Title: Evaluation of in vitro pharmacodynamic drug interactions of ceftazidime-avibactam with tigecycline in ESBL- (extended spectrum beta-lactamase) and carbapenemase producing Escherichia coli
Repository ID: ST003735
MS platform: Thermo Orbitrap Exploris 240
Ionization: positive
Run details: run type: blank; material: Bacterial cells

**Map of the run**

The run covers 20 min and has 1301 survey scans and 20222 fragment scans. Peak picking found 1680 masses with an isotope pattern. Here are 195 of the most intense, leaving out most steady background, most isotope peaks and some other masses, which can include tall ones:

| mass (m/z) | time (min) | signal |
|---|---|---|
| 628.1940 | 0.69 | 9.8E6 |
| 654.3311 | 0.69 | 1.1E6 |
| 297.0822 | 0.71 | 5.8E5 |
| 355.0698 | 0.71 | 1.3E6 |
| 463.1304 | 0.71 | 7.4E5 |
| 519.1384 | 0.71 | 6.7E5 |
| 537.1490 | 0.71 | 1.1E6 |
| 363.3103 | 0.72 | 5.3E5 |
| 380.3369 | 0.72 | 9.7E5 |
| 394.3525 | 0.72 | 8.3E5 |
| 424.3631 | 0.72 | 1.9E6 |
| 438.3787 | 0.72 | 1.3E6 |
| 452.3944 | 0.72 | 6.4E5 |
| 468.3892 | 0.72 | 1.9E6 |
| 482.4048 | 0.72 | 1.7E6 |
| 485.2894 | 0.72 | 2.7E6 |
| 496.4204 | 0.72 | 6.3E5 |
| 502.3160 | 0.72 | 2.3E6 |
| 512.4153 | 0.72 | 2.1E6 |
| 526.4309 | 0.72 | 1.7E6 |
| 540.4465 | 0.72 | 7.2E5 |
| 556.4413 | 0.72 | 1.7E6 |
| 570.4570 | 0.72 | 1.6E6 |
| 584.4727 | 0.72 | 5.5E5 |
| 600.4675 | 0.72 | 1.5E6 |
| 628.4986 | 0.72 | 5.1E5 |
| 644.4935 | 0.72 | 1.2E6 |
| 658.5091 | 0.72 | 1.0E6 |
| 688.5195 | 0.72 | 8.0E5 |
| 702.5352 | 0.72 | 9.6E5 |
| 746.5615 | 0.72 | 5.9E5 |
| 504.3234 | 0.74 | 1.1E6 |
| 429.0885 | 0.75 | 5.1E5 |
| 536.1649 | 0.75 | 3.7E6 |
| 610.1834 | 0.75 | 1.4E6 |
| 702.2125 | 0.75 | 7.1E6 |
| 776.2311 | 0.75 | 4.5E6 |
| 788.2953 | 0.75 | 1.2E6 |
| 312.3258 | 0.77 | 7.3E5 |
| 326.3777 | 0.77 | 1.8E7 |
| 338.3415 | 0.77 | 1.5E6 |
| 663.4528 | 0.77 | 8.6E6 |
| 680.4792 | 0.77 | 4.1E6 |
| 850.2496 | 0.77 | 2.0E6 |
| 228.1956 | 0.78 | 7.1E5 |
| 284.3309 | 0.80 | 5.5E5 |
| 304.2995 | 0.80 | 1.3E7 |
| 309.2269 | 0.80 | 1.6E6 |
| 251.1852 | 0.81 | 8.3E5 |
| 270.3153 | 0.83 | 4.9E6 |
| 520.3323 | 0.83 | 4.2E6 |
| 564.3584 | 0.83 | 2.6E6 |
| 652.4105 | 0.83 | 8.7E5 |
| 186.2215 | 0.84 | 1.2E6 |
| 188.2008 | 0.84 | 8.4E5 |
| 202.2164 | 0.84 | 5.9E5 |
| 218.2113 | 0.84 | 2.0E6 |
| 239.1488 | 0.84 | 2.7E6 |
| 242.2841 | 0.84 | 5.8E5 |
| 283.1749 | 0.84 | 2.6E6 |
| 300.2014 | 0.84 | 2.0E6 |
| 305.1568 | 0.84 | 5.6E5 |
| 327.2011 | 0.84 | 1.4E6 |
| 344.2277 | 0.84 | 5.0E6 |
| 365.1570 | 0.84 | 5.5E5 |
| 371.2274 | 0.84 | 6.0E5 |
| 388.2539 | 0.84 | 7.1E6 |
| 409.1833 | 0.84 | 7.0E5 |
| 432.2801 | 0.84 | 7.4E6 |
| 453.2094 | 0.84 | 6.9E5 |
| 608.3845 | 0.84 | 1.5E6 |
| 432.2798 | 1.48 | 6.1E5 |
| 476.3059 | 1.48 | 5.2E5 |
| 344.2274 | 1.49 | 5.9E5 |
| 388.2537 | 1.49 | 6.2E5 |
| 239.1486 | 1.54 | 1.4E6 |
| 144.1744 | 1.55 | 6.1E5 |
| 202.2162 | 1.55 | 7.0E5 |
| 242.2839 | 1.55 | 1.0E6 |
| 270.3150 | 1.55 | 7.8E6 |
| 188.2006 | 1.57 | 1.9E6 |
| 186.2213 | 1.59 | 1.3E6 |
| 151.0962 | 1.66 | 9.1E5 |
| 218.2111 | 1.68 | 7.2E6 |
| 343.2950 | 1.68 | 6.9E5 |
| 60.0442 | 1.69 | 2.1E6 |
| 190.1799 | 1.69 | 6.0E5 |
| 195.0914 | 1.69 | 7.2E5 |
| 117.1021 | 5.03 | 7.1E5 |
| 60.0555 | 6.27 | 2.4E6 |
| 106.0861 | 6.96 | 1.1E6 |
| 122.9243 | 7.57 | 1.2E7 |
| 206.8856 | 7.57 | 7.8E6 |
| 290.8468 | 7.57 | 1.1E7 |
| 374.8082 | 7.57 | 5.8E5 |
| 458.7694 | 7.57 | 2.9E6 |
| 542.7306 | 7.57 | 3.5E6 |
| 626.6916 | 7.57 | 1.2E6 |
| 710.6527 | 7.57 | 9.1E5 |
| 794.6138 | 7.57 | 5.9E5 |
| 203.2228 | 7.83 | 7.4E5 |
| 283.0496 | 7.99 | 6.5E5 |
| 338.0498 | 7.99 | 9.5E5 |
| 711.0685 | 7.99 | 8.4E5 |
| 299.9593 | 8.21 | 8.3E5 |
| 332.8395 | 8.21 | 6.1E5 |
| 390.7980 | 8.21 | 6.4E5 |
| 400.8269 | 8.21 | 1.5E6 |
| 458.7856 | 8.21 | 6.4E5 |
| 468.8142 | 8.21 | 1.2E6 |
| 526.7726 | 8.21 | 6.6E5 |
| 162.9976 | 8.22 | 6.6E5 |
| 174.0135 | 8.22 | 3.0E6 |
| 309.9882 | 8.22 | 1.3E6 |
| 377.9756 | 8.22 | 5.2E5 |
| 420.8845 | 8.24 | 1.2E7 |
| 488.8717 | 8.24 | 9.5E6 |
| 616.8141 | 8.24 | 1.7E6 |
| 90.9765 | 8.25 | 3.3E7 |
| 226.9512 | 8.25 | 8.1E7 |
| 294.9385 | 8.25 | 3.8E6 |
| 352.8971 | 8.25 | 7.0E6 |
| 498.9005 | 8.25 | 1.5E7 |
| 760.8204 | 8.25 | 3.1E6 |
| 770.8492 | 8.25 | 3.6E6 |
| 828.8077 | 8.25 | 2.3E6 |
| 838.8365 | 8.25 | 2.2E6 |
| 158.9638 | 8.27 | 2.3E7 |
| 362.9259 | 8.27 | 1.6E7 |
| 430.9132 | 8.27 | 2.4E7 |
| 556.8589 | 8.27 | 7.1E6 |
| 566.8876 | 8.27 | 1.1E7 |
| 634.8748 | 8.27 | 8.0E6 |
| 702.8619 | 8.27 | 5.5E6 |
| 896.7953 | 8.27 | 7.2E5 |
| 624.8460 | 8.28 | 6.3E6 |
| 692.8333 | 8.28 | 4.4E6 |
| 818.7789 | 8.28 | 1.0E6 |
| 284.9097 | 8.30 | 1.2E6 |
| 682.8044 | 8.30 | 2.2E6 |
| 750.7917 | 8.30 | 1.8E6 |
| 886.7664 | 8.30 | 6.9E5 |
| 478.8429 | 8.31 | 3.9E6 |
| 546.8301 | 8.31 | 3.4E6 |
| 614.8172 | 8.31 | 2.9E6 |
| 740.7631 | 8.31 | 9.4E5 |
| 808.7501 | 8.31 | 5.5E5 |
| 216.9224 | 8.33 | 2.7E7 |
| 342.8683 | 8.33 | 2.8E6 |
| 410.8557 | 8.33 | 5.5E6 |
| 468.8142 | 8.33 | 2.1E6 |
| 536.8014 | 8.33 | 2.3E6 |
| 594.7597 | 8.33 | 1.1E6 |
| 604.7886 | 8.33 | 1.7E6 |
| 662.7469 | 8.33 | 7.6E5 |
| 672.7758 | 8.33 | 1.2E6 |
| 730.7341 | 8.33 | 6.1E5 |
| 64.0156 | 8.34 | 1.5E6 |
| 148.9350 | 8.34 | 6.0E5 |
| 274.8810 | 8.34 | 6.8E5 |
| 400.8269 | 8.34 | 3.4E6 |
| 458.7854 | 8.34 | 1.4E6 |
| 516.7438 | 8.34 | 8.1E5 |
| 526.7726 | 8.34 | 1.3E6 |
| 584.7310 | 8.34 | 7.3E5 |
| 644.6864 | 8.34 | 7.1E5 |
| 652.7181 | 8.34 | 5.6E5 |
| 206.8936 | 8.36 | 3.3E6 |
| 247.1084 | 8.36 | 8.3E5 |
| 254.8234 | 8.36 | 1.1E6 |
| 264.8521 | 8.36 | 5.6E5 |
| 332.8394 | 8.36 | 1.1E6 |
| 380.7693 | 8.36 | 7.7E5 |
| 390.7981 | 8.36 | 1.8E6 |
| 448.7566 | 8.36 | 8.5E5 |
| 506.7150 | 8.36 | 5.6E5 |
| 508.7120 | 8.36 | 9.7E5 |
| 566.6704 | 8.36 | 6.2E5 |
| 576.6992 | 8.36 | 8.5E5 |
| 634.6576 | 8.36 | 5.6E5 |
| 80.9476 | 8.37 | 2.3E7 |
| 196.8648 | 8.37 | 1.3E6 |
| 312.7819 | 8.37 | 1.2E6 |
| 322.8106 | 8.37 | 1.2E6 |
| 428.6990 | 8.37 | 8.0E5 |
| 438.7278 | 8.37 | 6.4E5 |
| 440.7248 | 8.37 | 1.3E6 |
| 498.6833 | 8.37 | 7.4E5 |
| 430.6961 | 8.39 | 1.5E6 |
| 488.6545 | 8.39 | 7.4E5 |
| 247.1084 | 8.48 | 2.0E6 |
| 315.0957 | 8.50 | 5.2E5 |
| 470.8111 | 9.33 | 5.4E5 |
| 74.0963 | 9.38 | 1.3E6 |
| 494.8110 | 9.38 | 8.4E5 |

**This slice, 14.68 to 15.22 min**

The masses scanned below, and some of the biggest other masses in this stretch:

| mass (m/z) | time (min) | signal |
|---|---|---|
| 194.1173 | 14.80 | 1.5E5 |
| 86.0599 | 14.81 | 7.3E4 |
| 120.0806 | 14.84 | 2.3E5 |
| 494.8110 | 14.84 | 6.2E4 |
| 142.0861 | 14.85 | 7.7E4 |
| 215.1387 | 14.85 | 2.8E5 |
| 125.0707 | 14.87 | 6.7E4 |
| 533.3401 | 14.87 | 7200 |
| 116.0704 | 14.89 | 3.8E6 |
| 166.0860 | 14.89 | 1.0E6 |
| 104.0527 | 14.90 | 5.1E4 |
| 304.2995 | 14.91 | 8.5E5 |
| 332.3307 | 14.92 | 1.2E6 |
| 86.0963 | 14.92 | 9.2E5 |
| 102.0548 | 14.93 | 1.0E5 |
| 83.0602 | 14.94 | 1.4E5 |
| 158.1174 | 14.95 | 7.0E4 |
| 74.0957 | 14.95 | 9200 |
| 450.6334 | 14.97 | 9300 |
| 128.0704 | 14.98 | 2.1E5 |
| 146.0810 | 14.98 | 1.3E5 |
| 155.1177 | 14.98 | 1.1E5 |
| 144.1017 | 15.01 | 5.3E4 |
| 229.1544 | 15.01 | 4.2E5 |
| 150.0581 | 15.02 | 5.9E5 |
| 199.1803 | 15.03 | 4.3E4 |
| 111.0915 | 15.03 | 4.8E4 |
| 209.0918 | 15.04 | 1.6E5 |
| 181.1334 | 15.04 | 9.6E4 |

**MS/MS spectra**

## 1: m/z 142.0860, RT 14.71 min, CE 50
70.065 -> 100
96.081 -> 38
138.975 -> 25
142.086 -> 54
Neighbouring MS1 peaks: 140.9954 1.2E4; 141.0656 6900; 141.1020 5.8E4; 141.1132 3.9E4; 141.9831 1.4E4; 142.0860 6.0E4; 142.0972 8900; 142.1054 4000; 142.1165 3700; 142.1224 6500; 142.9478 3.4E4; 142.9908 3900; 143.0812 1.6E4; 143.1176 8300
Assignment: Ion formula C7H12NO2+; adduct and structure open.
Peaks:
- 142.086 C7H12NO2+ precursor
- 96.081 C6H10N+
- 70.065 C4H8N+

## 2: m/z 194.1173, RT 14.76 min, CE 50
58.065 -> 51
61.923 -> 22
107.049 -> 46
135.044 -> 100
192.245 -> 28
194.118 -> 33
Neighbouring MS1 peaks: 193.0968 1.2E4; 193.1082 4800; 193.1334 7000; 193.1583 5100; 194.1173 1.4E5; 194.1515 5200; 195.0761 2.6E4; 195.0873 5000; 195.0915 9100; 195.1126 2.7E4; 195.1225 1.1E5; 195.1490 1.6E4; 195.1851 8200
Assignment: Precursor loses C3H9N to 135.044.

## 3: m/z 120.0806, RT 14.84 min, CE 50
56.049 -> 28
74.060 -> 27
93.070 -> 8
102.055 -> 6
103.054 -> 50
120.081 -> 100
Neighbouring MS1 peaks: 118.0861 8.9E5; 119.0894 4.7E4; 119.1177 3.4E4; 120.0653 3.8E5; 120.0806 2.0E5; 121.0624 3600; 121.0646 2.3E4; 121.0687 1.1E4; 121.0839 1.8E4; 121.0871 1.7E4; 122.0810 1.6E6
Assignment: Ion formula C8H10N+; adduct and structure open. Possibly formed in the source.
Peaks:
- 120.081 C8H10N+ precursor
- 103.054 C8H7+
- 93.070 C7H9+
- 56.049 C3H6N+

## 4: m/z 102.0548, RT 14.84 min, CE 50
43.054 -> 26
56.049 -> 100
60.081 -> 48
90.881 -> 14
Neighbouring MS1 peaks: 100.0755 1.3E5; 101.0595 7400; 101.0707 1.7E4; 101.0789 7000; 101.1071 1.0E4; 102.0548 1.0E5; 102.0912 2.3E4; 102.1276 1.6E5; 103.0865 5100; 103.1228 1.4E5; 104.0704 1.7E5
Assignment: Ion formula C4H8NO2+; adduct and structure open. Possibly formed in the source.
Peaks:
- 56.049 C3H6N+
- 43.054 C3H7+

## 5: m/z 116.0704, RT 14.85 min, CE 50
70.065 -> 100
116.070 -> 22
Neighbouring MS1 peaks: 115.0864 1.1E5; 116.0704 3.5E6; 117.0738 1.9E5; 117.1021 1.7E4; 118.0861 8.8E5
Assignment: Ion formula C5H10NO2+; adduct and structure open. This ion alone may not settle the call.
Peaks:
- 116.070 C5H10NO2+ precursor
- 70.065 C4H8N+

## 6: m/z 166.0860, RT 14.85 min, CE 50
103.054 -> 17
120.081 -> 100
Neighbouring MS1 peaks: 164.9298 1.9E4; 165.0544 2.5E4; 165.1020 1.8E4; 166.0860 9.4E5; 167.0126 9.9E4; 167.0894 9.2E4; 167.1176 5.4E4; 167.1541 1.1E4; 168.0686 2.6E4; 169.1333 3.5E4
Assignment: [M+H]+ of C9H11NO2: Phenylalanine, NC(Cc1ccccc1)C(=O)O. Likely class: Carboxylic acids and derivatives.
Peaks:
- 120.081 C8H10N+ phenylalanine immonium
- 103.054 C8H7+
Possible structures for C9H11NO2 [M+H]+ (probability):
- Phenylalanine, NC(Cc1ccccc1)C(=O)O, p=95%
- other, p=5%

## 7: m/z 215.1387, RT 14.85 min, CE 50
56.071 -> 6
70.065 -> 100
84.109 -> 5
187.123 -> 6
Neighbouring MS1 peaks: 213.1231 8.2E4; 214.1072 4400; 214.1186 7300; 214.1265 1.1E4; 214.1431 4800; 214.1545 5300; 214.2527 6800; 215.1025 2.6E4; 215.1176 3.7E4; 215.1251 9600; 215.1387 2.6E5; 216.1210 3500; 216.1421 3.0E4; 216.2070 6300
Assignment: Ion formula C10H19N2O3+; adduct and structure open. Likely class: Carboxylic acids and derivatives.
Peaks:
- 70.065 C4H8N+

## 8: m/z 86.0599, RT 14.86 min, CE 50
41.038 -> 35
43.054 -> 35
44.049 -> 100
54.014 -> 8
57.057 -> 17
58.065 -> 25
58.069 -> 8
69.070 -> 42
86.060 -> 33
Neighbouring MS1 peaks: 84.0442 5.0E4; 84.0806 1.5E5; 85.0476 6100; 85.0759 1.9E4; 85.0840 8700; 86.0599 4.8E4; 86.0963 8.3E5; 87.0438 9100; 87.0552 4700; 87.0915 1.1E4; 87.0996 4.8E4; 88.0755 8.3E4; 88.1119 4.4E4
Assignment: C4H8NO+; most likely C4H7NO as [M+H]+. No structure assigned. The spectrum may be mixed.
Peaks:
- 86.060 C4H8NO+ precursor
- 58.065 C3H8N+
- 44.049 C2H6N+
- 43.054 C3H7+
- 41.038 C3H5+
Possible structures for C4H7NO [M+H]+ (probability):
- pyrrolidin-3-one, O=C1CCNC1, p=10%
- 2-methylazetidin-3-one, CC1NCC1=O, p=3%
- other, p=87%

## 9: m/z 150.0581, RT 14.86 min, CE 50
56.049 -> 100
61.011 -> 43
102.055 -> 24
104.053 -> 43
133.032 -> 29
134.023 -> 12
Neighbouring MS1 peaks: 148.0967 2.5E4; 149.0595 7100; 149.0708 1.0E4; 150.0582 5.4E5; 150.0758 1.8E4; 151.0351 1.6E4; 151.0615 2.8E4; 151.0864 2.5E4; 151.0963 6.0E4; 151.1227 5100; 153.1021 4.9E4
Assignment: [M+H]+ of Methionine (C5H11NO2S); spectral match. CSCCC(N)C(=O)O.
Peaks:
- 133.032 C5H9O2S+
- 104.053 C4H10NS+
- 102.055 C4H8NO2+
- 61.011 C2H5S+
- 56.049 C3H6N+

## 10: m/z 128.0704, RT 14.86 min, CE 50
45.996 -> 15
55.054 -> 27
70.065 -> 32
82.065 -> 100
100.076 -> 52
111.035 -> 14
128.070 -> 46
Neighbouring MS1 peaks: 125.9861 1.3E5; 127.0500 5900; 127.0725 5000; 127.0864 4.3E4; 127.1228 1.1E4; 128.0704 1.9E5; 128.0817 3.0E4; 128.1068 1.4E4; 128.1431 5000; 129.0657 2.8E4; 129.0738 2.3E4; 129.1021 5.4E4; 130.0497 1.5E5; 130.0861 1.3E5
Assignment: Ion formula C6H10NO2+; adduct and structure open.
Peaks:
- 128.070 C6H10NO2+ precursor
- 100.076 C5H10NO+
- 82.065 C5H8N+
- 70.065 C4H8N+
- 55.054 C4H7+
Possible structures for C6H9NO2 [M+H]+ (probability):
- 5,6,7,7a-tetrahydro-3H-pyrrolo[1,2-c][1,3]oxazol-1-one, O=C1OCN2CCCC12, p=21%
- other, p=79%

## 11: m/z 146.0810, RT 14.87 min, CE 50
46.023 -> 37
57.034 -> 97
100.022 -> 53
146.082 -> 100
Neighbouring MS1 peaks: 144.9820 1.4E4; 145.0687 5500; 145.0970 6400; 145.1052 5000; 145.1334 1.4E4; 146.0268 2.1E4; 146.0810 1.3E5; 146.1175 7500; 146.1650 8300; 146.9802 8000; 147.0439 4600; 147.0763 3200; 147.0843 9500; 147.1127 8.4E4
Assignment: Ion formula C6H12NO3+; adduct and structure open.
Peaks:
- 146.082 C6H12NO3+ precursor
- 57.034 C3H5O+

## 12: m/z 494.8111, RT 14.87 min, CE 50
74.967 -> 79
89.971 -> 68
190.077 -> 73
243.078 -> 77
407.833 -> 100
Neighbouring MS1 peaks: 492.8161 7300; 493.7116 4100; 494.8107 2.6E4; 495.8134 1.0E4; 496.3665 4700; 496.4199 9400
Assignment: Likely inorganic or metal-containing ion.

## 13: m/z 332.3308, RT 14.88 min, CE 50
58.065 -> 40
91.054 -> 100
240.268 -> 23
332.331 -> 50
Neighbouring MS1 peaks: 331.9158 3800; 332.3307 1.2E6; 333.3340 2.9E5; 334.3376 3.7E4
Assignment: Ion formula C23H42N+; adduct and structure open.
Peaks:
- 332.331 C23H42N+ precursor
- 240.268 C16H34N+
- 91.054 C7H7+
- 58.065 C3H8N+

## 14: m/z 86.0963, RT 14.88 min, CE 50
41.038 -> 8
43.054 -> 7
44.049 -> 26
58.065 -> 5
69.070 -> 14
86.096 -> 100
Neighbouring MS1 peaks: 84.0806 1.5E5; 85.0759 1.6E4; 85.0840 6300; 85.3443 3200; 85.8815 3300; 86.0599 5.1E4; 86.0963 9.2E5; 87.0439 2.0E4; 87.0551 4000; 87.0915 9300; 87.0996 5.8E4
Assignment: Ion formula C5H12N+; adduct and structure open.
Peaks:
- 86.096 C5H12N+ precursor
- 69.070 C5H9+
- 58.065 C3H8N+
- 44.049 C2H6N+
- 43.054 C3H7+
- 41.038 C3H5+

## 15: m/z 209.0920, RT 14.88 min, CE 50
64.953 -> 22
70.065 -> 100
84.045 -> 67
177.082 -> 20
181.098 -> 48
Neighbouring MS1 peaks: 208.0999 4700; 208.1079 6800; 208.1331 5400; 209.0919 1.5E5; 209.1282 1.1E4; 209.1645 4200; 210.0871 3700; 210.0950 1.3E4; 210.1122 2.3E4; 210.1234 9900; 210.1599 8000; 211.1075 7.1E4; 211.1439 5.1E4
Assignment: Ion formula C10H13N2O3+; adduct and structure open. Likely class: Carboxylic acids and derivatives.
Peaks:
- 181.098 C9H13N2O2+
- 84.045 C4H6NO+
- 70.065 C4H8N+

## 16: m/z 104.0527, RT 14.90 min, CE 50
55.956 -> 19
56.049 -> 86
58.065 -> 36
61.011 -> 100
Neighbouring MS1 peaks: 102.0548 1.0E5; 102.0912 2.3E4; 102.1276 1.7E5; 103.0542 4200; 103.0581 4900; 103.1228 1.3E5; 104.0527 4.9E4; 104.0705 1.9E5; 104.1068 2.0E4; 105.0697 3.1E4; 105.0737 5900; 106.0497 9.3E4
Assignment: Ion formula C4H10NS+; adduct and structure open. Possibly formed in the source.
Peaks:
- 61.011 C2H5S+
- 58.065 C3H8N+
- 56.049 C3H6N+

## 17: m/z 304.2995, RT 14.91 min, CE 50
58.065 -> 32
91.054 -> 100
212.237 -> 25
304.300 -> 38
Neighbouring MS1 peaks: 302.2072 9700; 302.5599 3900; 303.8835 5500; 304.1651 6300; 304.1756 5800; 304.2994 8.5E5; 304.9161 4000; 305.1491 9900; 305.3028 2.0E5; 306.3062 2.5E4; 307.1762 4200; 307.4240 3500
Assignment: Ion formula C21H38N+; adduct and structure open.
Peaks:
- 304.300 C21H38N+ precursor
- 212.237 C14H30N+
- 91.054 C7H7+
- 58.065 C3H8N+

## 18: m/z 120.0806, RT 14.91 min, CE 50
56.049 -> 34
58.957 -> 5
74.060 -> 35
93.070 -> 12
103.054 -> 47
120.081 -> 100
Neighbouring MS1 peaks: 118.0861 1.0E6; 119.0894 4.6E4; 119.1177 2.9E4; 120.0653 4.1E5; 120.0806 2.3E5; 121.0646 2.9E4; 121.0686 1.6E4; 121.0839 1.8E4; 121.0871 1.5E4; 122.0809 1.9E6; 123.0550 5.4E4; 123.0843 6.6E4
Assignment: Ion formula C8H10N+; adduct and structure open. Possibly formed in the source.
Peaks:
- 120.081 C8H10N+ precursor
- 103.054 C8H7+
- 93.070 C7H9+
- 56.049 C3H6N+

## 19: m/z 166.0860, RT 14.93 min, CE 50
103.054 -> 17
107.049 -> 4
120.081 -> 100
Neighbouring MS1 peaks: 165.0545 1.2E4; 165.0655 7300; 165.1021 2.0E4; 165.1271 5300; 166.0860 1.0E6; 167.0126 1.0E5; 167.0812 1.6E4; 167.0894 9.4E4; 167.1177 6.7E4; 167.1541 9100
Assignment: [M+H]+ of C9H11NO2: Phenylalanine, NC(Cc1ccccc1)C(=O)O.
Peaks:
- 120.081 C8H10N+ phenylalanine immonium
- 107.049 C7H7O+
- 103.054 C8H7+
Possible structures for C9H11NO2 [M+H]+ (probability):
- Phenylalanine, NC(Cc1ccccc1)C(=O)O, p=95%
- other, p=5%

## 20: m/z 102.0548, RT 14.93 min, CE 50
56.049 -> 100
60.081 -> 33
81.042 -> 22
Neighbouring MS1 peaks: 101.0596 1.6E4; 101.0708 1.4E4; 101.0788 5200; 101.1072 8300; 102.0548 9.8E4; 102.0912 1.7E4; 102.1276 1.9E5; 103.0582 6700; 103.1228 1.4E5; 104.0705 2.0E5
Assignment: Ion formula C4H8NO2+; adduct and structure open. Possibly formed in the source.
Peaks:
- 56.049 C3H6N+

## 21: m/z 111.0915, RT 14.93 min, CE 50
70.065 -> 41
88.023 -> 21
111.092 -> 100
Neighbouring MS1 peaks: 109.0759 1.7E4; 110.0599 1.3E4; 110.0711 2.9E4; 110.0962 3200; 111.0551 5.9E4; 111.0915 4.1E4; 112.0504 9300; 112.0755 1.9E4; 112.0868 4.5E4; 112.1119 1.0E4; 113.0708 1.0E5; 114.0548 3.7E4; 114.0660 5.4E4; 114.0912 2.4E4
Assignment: Ion formula C6H11N2+; adduct and structure open. This ion alone may not settle the call.
Peaks:
- 111.092 C6H11N2+ precursor
- 70.065 C4H8N+

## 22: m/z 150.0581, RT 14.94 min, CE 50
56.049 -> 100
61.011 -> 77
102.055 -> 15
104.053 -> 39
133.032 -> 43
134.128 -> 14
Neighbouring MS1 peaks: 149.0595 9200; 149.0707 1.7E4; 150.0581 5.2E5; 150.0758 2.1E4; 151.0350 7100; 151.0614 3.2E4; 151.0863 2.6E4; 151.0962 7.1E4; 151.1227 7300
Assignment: [M+H]+ of Methionine (C5H11NO2S); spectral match. CSCCC(N)C(=O)O.
Peaks:
- 133.032 C5H9O2S+
- 104.053 C4H10NS+
- 102.055 C4H8NO2+
- 61.011 C2H5S+
- 56.049 C3H6N+

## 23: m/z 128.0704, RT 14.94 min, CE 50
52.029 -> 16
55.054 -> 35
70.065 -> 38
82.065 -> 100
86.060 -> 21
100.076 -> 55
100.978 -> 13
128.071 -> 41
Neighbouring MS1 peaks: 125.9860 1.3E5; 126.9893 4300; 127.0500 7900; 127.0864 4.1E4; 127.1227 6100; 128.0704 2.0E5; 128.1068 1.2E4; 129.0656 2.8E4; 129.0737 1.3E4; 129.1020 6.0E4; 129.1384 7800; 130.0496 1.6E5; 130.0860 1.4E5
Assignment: Ion formula C6H10NO2+; adduct and structure open.
Peaks:
- 128.071 C6H10NO2+ precursor
- 100.076 C5H10NO+
- 86.060 C4H8NO+
- 82.065 C5H8N+
- 70.065 C4H8N+
- 55.054 C4H7+

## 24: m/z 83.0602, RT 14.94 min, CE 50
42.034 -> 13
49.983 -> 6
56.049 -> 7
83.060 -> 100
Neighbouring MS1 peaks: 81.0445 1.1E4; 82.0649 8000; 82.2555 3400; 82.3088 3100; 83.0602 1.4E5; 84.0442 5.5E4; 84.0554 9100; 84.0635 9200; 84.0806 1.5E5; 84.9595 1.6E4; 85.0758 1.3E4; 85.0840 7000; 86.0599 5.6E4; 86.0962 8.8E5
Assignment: Ion formula C4H7N2+; adduct and structure open.
Peaks:
- 83.060 C4H7N2+ precursor
- 56.049 C3H6N+
- 42.034 C2H4N+

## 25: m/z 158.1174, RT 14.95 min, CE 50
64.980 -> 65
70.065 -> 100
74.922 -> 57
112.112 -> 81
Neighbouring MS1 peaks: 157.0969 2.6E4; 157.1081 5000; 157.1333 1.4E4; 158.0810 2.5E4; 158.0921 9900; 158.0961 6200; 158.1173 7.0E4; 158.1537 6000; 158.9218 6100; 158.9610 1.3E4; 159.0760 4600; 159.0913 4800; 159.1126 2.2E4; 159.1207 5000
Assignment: Ion formula C8H16NO2+; adduct and structure open.
Peaks:
- 112.112 C7H14N+
- 70.065 C4H8N+

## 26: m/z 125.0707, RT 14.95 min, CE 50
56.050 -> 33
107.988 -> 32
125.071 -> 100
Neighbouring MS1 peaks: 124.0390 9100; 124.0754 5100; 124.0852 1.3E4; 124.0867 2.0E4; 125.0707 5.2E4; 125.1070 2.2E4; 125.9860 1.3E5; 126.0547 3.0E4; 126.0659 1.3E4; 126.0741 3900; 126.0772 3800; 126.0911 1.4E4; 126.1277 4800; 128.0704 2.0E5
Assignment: Ion formula C6H9N2O+; adduct and structure open. This ion alone may not settle the call.
Peaks:
- 125.071 C6H9N2O+ precursor
- 56.050 C3H6N+

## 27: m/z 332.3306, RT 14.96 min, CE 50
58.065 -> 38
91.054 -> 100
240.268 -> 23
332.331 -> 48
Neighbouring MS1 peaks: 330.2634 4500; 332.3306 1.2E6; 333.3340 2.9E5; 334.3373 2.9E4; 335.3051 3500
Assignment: Ion formula C23H42N+; adduct and structure open.
Peaks:
- 332.331 C23H42N+ precursor
- 240.268 C16H34N+
- 91.054 C7H7+
- 58.065 C3H8N+

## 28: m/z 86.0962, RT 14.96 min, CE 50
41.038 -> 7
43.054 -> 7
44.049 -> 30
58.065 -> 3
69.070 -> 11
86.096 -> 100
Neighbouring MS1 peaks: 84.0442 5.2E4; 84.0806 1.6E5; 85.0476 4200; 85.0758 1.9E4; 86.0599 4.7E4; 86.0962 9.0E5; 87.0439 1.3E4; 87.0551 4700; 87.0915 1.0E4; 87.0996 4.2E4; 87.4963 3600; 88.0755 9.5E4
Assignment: Ion formula C5H12N+; adduct and structure open.
Peaks:
- 86.096 C5H12N+ precursor
- 69.070 C5H9+
- 58.065 C3H8N+
- 44.049 C2H6N+
- 43.054 C3H7+
- 41.038 C3H5+

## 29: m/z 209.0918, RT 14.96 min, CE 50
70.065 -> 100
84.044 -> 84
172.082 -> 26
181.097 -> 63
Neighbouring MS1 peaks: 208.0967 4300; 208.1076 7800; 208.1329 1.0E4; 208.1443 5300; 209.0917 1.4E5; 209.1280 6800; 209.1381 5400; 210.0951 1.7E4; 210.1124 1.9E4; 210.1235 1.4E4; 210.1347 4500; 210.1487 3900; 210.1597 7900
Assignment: Ion formula C10H13N2O3+; adduct and structure open.
Peaks:
- 181.097 C9H13N2O2+
- 84.044 C4H6NO+
- 70.065 C4H8N+

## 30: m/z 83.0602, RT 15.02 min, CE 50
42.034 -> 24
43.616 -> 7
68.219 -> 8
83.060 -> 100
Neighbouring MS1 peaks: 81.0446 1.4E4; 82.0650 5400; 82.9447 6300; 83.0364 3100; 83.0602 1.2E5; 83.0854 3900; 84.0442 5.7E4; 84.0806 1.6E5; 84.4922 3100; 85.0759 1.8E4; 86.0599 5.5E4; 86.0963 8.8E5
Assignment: Ion formula C4H7N2+; adduct and structure open. A better scan would help confirm this.
Peaks:
- 83.060 C4H7N2+ precursor
- 42.034 C2H4N+

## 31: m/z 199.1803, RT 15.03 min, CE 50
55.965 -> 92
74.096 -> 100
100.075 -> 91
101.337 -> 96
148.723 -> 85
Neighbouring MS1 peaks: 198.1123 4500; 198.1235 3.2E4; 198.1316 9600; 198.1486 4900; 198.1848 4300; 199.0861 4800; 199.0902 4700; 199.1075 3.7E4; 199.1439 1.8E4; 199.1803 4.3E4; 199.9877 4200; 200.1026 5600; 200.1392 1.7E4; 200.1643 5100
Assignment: C11H23N2O+; most likely C11H22N2O as [M+H]+. No structure assigned. Some main peaks are unassigned, so the spectrum may be mixed. The spectrum may be mixed.

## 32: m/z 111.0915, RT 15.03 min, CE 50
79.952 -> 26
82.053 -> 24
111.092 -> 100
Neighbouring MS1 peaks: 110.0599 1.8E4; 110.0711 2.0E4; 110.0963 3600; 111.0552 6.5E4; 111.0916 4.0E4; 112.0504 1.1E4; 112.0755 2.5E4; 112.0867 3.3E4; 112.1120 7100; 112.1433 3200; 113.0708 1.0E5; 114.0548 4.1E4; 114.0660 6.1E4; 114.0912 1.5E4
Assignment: Ion formula C6H11N2+; adduct and structure open. This ion alone may not settle the call. The spectrum may be mixed.

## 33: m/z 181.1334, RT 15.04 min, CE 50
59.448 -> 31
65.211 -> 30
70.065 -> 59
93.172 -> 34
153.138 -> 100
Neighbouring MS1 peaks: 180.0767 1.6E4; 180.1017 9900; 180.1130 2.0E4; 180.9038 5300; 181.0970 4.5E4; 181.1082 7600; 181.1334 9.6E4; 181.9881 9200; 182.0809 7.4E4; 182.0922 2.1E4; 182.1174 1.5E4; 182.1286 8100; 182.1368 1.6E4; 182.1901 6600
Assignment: Ion formula C10H17N2O+; adduct and structure open.
Peaks:
- 153.138 C9H17N2+
- 70.065 C4H8N+

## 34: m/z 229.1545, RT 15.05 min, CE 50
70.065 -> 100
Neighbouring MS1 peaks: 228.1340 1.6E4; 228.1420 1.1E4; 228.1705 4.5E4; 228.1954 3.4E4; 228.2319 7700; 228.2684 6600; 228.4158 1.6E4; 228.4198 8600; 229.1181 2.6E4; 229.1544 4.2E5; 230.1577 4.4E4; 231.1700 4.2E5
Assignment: Tentative composition C11H21N2O3+.
Peaks:
- 70.065 C4H8N+

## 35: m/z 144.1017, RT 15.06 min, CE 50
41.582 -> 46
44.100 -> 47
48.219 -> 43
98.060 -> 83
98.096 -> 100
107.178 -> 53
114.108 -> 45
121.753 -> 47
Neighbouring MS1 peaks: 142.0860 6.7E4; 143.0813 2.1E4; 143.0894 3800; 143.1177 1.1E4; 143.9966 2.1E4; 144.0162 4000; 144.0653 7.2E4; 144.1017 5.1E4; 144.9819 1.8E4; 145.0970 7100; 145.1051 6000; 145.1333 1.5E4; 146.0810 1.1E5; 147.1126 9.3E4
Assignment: Ion formula C7H14NO2+; adduct and structure open. Some main peaks are unassigned, so the spectrum may be mixed. The spectrum may be mixed.

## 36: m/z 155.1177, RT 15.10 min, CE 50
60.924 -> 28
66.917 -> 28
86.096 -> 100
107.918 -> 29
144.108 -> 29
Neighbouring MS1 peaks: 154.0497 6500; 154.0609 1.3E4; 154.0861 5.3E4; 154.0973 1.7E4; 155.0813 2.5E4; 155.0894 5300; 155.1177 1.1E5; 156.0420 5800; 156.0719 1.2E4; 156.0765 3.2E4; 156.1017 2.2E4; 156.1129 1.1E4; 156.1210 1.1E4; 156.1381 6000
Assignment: Ion formula C8H15N2O+; adduct and structure open. Some main peaks are unassigned, so the spectrum may be mixed.

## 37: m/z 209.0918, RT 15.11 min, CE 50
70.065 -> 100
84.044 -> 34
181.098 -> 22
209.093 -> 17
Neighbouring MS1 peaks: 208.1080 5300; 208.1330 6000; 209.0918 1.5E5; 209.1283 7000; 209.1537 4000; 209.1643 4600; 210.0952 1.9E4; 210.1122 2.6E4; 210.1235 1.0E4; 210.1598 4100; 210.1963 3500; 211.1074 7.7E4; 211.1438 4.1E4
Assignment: Ion formula C10H13N2O3+; adduct and structure open. Likely class: Carboxylic acids and derivatives.
Peaks:
- 209.093 C10H13N2O3+ precursor
- 181.098 C9H13N2O2+
- 84.044 C4H6NO+
- 70.065 C4H8N+
Possible structures (probability):
- 1,7-diazatricyclo[7.3.0.03,7]dodecane-2,6,8-trione, O=C1C2CCC(=O)N2C(=O)C2CCCN12 as [M+H]+, p=21%
- Cyclo(Pro-Glu), O=C(O)CCC1NC(=O)C2CCCN2C1=O as [M+H-H2O]+, p=10%
- PyroGlu-Pro, O=C1CCC(C(=O)N2CCCC2C(=O)O)N1 as [M+H-H2O]+, p=6%
- other, p=63%

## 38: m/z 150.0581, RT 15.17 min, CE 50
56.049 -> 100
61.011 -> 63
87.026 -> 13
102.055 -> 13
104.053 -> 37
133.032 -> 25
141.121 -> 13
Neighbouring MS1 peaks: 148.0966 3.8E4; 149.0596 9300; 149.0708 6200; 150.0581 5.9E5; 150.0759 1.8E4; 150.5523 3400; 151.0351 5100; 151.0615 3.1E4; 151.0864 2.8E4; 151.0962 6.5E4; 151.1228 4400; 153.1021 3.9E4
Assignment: C5H11NO2S, seen as [M+H]+. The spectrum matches Methionine, CSCCC(N)C(=O)O (MSI level 2).
Peaks:
- 133.032 C5H9O2S+
- 104.053 C4H10NS+
- 102.055 C4H8NO2+
- 87.026 C4H7S+
- 61.011 C2H5S+
- 56.049 C3H6N+

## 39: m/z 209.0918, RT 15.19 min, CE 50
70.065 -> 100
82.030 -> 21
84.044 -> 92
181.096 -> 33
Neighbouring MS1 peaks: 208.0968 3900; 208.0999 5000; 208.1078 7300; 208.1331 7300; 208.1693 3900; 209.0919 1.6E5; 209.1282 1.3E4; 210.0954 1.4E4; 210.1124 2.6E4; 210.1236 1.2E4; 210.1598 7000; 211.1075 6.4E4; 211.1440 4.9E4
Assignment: Ion formula C10H13N2O3+; adduct and structure open. Likely class: Carboxylic acids and derivatives.
Peaks:
- 181.096 C9H13N2O2+
- 84.044 C4H6NO+
- 70.065 C4H8N+

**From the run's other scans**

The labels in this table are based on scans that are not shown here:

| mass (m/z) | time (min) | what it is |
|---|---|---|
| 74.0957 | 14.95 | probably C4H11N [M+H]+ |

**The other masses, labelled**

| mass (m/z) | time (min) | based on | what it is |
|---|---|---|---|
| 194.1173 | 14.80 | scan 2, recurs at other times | unlabelled (perhaps background, or a peak's tail) |
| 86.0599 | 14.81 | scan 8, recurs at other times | probably C4H7NO [M+H]+ (the spectrum may be mixed) (perhaps background, or a peak's tail) |
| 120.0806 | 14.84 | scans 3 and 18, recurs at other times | C8H10N+ (perhaps background, or a peak's tail) |
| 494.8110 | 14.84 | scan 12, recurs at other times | probably an inorganic or metal-containing ion (perhaps background, or a peak's tail) |
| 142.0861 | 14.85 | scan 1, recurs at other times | C7H12NO2+ (perhaps background, or a peak's tail) |
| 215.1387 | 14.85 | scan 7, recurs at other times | C10H19N2O3+ (perhaps background, or a peak's tail) |
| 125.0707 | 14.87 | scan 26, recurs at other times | probably C6H9N2O+ (perhaps background, or a peak's tail) |
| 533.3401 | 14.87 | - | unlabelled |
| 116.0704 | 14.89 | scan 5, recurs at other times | probably C5H10NO2+ (perhaps background, or a peak's tail) |
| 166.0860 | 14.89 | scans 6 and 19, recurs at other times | Phenylalanine, C9H11NO2 [M+H]+ (perhaps background, or a peak's tail) |
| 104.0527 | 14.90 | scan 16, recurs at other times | C4H10NS+ (perhaps background, or a peak's tail) |
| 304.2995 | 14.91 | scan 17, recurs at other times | C21H38N+ (perhaps background, or a peak's tail) |
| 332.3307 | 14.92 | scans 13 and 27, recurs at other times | C23H42N+ (perhaps background, or a peak's tail) |
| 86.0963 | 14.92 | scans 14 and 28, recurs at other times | C5H12N+ (perhaps background, or a peak's tail) |
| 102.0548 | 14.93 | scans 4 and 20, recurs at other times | C4H8NO2+ (perhaps background, or a peak's tail) |
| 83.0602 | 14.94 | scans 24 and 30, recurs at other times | C4H7N2+ (perhaps background, or a peak's tail) |
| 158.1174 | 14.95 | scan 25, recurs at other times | C8H16NO2+ (perhaps background, or a peak's tail) |
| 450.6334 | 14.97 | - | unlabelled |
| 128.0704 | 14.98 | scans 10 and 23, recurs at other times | C6H10NO2+ (perhaps background, or a peak's tail) |
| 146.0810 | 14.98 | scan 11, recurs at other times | C6H12NO3+ (perhaps background, or a peak's tail) |
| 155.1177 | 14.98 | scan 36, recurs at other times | probably C8H15N2O+ (the spectrum may be mixed) (perhaps background, or a peak's tail) |
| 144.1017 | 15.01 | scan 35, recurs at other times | probably C7H14NO2+ (the spectrum may be mixed) (perhaps background, or a peak's tail) |
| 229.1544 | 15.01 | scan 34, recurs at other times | tentatively C11H21N2O3+ (perhaps background, or a peak's tail) |
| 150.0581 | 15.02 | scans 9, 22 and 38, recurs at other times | putatively Methionine, C5H11NO2S [M+H]+ (perhaps background, or a peak's tail) |
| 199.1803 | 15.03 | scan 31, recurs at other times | probably C11H22N2O [M+H]+ (the spectrum may be mixed) (perhaps background, or a peak's tail) |
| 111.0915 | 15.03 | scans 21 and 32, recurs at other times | probably C6H11N2+ (perhaps background, or a peak's tail) |
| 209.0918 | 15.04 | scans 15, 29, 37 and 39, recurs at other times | C10H13N2O3+ (perhaps background, or a peak's tail) |
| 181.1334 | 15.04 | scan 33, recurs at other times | C10H17N2O+ (perhaps background, or a peak's tail) |